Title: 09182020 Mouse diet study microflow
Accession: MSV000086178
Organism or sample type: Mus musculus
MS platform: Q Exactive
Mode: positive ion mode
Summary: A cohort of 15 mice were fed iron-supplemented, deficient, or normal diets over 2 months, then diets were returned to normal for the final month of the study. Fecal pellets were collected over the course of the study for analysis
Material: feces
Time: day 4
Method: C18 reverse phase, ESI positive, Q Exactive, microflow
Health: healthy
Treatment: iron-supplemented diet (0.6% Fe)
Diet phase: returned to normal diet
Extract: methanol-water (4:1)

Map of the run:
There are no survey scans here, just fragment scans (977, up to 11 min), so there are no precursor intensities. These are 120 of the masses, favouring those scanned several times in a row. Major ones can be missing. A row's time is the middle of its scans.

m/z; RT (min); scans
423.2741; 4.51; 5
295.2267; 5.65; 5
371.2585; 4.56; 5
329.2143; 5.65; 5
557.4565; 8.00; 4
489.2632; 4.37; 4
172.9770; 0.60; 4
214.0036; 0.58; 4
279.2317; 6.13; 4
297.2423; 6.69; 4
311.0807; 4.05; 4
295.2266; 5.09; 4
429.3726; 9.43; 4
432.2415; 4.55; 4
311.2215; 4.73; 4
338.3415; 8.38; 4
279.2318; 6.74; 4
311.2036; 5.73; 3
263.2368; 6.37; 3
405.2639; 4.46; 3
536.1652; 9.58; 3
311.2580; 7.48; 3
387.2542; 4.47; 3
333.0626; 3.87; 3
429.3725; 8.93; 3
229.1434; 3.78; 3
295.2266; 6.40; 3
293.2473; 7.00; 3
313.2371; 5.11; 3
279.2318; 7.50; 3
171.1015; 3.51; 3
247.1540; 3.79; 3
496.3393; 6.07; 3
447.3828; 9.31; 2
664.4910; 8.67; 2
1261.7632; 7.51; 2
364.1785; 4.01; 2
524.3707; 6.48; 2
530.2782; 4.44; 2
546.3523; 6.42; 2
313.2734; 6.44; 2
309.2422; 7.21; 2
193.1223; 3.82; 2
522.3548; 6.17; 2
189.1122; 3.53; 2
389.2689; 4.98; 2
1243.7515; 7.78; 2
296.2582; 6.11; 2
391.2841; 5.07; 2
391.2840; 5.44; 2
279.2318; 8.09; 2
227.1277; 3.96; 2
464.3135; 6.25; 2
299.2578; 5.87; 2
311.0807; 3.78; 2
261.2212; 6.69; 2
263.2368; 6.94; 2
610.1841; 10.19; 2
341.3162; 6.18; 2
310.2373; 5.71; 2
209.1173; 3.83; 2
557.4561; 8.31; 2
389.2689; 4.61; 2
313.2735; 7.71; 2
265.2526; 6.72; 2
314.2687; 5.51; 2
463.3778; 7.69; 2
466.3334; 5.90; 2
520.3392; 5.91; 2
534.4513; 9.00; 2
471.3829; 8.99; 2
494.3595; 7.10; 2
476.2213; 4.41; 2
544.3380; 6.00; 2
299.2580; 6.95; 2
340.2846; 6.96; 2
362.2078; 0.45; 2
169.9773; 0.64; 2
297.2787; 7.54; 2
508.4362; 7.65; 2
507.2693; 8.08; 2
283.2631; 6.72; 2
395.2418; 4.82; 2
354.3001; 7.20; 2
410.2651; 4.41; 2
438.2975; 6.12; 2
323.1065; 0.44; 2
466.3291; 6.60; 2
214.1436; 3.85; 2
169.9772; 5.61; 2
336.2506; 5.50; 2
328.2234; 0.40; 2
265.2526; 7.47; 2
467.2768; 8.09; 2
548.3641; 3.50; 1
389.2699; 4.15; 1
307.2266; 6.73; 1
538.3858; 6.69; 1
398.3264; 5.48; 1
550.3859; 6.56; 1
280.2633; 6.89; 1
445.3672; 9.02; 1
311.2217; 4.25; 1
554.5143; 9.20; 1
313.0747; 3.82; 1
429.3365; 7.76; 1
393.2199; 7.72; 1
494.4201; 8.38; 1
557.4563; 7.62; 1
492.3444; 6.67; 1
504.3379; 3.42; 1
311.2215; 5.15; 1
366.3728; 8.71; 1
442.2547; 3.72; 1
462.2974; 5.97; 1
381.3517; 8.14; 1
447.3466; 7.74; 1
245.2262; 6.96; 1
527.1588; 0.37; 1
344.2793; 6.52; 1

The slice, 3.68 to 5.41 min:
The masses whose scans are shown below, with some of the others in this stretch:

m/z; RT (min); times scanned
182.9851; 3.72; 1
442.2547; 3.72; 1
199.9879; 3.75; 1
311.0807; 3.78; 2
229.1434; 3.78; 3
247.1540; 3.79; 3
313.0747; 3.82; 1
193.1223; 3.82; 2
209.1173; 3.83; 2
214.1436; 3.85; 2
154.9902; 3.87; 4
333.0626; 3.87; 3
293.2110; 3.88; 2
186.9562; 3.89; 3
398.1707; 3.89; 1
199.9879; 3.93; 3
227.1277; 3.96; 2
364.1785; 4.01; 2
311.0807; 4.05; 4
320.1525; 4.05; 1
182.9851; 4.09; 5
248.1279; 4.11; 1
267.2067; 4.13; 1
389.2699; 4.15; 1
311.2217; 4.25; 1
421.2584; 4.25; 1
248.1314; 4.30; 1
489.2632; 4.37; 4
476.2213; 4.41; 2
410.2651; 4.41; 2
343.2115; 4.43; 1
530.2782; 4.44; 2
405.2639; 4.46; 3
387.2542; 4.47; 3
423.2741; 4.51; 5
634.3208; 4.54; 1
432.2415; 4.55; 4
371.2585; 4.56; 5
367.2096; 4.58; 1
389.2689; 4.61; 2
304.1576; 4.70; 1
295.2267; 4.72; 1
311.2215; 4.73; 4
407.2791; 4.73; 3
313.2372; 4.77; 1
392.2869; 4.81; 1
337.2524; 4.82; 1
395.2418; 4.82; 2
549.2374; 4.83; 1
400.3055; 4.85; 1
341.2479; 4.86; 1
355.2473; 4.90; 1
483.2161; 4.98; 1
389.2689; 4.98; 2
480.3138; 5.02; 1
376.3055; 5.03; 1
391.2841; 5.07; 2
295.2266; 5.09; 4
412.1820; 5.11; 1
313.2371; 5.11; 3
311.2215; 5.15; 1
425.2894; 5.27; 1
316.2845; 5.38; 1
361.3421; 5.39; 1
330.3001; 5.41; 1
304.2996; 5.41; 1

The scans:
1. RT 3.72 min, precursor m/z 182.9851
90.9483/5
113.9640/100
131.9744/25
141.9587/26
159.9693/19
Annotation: Reads as inorganic or metal-containing ion. Confidence 0.80.

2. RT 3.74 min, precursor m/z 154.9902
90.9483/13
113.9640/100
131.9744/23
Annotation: Reads as inorganic or metal-containing ion. Confidence 0.80.

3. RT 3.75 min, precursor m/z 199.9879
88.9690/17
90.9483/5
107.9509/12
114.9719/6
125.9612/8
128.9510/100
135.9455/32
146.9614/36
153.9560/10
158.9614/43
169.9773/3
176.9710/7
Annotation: Reads as inorganic or metal-containing ion. Confidence 0.80.

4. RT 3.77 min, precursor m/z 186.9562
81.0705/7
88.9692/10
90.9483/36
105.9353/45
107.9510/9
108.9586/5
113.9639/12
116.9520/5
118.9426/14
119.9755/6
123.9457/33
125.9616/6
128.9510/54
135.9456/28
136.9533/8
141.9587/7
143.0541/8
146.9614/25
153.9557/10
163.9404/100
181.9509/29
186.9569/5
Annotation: Reads as inorganic or metal-containing ion. Confidence 0.80.

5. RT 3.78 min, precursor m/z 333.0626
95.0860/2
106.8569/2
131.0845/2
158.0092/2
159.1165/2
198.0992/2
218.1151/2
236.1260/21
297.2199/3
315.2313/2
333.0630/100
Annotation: Ion formula C12H14N4NaO4S+; adduct and structure open. Another ion of the same compound would help confirm this.

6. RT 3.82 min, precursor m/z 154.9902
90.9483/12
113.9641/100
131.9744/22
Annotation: Reads as inorganic or metal-containing ion. Confidence 0.80.

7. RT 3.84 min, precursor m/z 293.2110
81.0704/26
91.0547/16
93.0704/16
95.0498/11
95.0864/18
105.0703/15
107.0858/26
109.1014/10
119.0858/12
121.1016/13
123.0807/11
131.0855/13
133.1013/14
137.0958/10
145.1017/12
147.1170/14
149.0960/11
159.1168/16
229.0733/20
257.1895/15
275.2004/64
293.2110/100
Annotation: Ion formula C18H29O3+; adduct and structure open. Confidence 1.00.

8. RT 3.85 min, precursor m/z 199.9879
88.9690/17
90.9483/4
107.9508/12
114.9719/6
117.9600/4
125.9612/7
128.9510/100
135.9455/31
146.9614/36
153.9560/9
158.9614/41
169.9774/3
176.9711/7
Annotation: Reads as inorganic or metal-containing ion. Confidence 0.80.

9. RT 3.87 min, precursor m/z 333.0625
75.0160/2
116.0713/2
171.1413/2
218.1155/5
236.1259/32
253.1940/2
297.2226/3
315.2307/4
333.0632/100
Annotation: Ion formula C12H14N4NaO4S+; adduct and structure open. Another ion of the same compound would help confirm this.

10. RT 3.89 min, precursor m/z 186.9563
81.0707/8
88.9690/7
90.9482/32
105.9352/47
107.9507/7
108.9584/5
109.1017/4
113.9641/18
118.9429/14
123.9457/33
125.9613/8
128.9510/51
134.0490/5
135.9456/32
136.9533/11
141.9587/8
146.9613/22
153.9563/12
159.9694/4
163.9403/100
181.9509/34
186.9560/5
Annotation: Reads as inorganic or metal-containing ion. Confidence 0.80.

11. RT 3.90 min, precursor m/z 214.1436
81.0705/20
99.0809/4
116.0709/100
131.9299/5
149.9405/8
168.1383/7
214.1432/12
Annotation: Likely formula C11H19NO3 ([M+H]+, ion C11H20NO3+). Confidence 1.00.
Chance of each structure for C11H19NO3 [M+H]+: 0.10 1-(4-methylpentanoyl)pyrrolidine-2-carboxylic acid, CC(C)CCC(=O)N1CCCC1C(=O)O (in silico); 0.04 1-hexanoylpyrrolidine-2-carboxylic acid, CCCCCC(=O)N1CCCC1C(=O)O; 0.86 something else

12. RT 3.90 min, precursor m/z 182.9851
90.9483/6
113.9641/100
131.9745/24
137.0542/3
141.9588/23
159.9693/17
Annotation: Reads as inorganic or metal-containing ion. Confidence 0.80.

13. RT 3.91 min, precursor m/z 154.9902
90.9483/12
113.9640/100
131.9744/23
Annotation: Reads as inorganic or metal-containing ion. Confidence 0.80.

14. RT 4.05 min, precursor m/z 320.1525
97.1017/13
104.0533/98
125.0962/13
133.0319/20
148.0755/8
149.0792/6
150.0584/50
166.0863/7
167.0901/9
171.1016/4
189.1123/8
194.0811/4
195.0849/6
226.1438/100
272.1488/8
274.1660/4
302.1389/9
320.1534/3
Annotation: Likely formula C14H25NO5S ([M+H]+, ion C14H26NO5S+). Confidence 1.00.
Chance of each structure for C14H25NO5S [M+H]+: 0.22 CSCCC(NC(=O)CCCCCCCC(=O)O)C(=O)O (in silico); 0.78 something else

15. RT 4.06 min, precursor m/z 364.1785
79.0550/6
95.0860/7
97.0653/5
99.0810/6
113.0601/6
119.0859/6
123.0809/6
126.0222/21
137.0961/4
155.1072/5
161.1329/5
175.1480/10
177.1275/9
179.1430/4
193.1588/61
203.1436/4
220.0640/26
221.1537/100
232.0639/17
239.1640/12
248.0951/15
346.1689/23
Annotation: Likely formula C16H29NO6S ([M+H]+, ion C16H30NO6S+). Confidence 0.92.
Chance of each structure for C16H29NO6S [M+H]+: 0.15 CCCCCC(=O)CCC(=O)CCCCC(=O)NCCS(=O)(=O)O (in silico); 0.03 CCCCCC(=O)CCCC(=O)CCCC(=O)NCCS(=O)(=O)O (in silico); 0.82 something else

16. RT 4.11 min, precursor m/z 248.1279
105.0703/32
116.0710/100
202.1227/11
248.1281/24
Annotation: Level 2: C14H17NO3 | [M+H]+ | O=C(O)C1CCCN1C(=O)CCc1ccccc1

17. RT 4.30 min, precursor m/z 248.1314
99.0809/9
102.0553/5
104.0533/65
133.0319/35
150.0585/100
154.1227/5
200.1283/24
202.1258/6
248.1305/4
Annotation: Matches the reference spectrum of Met-C6:0. Formula C11H21NO3S, ion [M+H]+, structure C(=O)(CCCCC)NC(CCSC)C(=O)O.

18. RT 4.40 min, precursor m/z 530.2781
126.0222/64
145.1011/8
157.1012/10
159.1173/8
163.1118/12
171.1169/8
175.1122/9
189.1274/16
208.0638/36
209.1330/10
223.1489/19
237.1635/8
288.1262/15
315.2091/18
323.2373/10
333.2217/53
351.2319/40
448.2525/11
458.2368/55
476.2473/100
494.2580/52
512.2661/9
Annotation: Likely formula C26H43NO8S ([M+H]+, ion C26H44NO8S+). Confidence 0.94.
Chance of each structure for C26H43NO8S [M+H]+: 0.27 CC(C=CC(=O)NCCS(=O)(=O)O)C1CCC2C3C(O)C(O)C4CC(O)CCC4(C)C3CC(O)C12C; 0.03 CC(C=CC(=O)NCCS(=O)(=O)O)C1CCC2C3C(O)C(O)C4CC(O)C(O)CC4(C)C3CCC12C (in silico); 0.70 something else

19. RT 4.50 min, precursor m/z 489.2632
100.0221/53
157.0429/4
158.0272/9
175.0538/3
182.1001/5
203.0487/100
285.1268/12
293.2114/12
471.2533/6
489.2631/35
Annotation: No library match. Ranked ion formulas (unconfirmed): C23H41N2O7S+, score 0.38.

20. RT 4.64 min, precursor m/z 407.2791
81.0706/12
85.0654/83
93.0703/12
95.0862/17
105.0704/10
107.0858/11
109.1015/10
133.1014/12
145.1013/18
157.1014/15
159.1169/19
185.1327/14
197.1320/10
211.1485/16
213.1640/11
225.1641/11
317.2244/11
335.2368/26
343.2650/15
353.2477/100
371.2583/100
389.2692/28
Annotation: Likely formula C24H38O5 ([M+H]+, ion C24H39O5+). Confidence 0.88.

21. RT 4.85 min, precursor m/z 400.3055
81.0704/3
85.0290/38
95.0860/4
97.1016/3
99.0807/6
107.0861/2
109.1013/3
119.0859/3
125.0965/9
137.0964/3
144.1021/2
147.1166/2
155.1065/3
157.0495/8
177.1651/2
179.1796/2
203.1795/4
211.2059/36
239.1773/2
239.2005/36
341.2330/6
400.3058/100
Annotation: Level 3: CAR 15:1;O | C22H41NO5 | [M+H]+.

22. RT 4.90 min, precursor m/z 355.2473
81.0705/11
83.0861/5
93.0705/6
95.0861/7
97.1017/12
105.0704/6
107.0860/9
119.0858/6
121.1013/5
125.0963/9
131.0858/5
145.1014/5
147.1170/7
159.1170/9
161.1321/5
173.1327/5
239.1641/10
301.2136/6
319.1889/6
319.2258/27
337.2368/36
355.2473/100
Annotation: Best ion formula, uncertain: C20H35O5+. Confidence 0.89.

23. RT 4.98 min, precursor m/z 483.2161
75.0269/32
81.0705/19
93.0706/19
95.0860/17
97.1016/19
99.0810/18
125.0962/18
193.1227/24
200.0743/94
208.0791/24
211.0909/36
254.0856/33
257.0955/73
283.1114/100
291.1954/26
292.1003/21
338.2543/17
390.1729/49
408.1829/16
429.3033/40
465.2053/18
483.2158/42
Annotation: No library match. No confident formula. Low-mass fragments fit 125.0962 C8H13O+, 99.0810 C6H11O+, 97.1016 C7H13+, 93.0706 C7H9+, 81.0705 C6H9+.

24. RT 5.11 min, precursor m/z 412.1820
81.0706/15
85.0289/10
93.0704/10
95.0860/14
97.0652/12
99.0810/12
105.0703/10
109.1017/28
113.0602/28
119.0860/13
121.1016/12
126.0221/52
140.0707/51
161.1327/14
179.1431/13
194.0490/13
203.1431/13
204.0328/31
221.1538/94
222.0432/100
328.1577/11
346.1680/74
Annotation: C18H27FN5O3S+ fits the precursor's mass; [M+H]+ of C18H26FN5O3S. Structure not assigned.

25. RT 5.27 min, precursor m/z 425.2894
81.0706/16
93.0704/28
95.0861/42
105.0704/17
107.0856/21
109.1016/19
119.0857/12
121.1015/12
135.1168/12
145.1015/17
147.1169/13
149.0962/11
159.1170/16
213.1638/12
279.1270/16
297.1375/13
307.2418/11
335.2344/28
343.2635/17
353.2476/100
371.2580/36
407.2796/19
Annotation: Likely formula C24H40O6 ([M+H]+, ion C24H41O6+). Confidence 0.96. Class: Steroids and steroid derivatives.
Chance of each structure for C24H40O6 [M+H]+: 0.25 CC(CCC(=O)O)C1CCC2C3C(O)C(O)C4CC(O)CCC4(C)C3CC(O)C12C; 0.07 CC(CCC(=O)O)C1CCC2C3C(O)C(O)C4CC(O)C(O)CC4(C)C3CCC12C; 0.05 CC(CCC(=O)O)C1(O)CCC2C3C(O)CC4(O)CC(O)CCC4(C)C3CCC21C; 0.04 CC(CC(O)C(=O)O)C1CCC2C3C(O)C(O)C4CC(O)CCC4(C)C3CCC12C (in silico); 0.59 something else

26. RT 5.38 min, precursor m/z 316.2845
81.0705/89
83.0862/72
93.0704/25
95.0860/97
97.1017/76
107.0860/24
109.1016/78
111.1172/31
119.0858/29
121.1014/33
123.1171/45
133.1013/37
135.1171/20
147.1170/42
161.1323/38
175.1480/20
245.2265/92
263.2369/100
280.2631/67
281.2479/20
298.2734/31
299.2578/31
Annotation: [M+NH4]+ of C18H34O3; best candidate, uncertain: FA 18:1+1O, CCCCCCCCC1OC1CCCCCCCC(=O)O. Confidence 0.51.
Chance of each structure for C18H34O3 [M+NH4]+: 0.51 FA 18:1+1O, CCCCCCCCC1OC1CCCCCCCC(=O)O; 0.49 something else

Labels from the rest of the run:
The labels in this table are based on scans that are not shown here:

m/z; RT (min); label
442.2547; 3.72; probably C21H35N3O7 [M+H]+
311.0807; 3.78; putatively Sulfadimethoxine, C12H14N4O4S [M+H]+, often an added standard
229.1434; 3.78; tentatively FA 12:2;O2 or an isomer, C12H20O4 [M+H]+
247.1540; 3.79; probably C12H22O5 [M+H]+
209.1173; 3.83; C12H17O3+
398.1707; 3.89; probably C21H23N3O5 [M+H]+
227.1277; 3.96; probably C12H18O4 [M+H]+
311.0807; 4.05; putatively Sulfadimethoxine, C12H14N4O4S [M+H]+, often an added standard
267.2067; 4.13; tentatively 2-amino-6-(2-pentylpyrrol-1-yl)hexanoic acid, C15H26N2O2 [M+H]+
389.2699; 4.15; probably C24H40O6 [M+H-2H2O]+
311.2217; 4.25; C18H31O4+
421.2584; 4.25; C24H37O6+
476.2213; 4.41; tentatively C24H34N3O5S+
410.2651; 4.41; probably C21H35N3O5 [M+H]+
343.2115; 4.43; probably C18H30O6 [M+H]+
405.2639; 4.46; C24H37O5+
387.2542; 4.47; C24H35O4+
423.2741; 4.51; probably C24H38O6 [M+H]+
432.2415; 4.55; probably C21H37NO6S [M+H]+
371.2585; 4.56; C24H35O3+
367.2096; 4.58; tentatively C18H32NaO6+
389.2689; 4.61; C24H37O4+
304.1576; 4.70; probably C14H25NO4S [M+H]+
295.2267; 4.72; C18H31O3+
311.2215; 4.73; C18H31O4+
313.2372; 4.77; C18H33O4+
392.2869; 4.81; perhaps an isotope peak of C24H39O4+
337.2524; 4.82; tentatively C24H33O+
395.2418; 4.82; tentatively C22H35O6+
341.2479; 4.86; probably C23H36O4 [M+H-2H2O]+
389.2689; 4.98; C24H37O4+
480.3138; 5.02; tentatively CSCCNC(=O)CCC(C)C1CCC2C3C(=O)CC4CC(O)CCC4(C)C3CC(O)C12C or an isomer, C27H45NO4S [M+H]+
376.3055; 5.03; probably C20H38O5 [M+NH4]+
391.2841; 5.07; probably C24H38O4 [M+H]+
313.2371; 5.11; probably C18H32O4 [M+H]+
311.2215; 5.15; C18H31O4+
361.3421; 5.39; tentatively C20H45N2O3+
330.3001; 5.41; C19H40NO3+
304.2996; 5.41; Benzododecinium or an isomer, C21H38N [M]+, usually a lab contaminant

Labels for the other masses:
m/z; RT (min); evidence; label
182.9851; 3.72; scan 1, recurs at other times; probably an inorganic or metal-containing ion (perhaps background, or a peak's tail)
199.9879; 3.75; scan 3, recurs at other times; probably an inorganic or metal-containing ion (perhaps background, or a peak's tail)
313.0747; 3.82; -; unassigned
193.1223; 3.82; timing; probably [M+H-2H2O]+ of the molecule that gives 229.1434 (tentatively FA 12:2;O2 or an isomer)
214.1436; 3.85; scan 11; probably C11H19NO3 [M+H]+
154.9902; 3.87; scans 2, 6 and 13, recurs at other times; probably an inorganic or metal-containing ion (perhaps background, or a peak's tail)
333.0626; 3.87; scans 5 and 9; probably C12H14N4NaO4S+
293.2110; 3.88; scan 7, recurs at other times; C18H29O3+ (perhaps background, or a peak's tail)
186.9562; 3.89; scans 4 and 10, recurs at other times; probably an inorganic or metal-containing ion (perhaps background, or a peak's tail)
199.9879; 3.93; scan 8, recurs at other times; probably an inorganic or metal-containing ion (perhaps background, or a peak's tail)
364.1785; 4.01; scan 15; probably C16H29NO6S [M+H]+
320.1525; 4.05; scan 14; probably C14H25NO5S [M+H]+
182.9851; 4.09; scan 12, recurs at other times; probably an inorganic or metal-containing ion (perhaps background, or a peak's tail)
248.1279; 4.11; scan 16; putatively O=C(O)C1CCCN1C(=O)CCc1ccccc1, C14H17NO3 [M+H]+
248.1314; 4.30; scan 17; putatively Met-C6:0, C11H21NO3S [M+H]+
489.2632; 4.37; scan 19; unassigned
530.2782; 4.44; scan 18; probably C26H43NO8S [M+H]+
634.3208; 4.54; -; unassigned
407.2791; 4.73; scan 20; probably C24H38O5 [M+H]+
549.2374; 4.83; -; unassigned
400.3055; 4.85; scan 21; CAR 15:1;O, C22H41NO5 [M+H]+
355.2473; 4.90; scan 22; tentatively C20H35O5+
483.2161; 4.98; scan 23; unassigned
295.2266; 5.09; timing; probably [M+H-H2O]+ of the molecule that gives 313.2371 (C18H32O4)
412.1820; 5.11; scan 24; probably C18H26FN5O3S [M+H]+
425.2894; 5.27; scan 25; probably C24H40O6 [M+H]+
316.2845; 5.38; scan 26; tentatively FA 18:1+1O, C18H34O3 [M+NH4]+

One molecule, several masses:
- At 3.78 min, 2 masses probably come from one molecule, tentatively FA 12:2;O2 or an isomer (C12H20O4): 229.1434 [M+H]+ and 193.1223 [M+H-2H2O]+.
- At 5.11 min, 2 masses probably come from one molecule, C18H32O4: 313.2371 [M+H]+ and 295.2266 [M+H-H2O]+.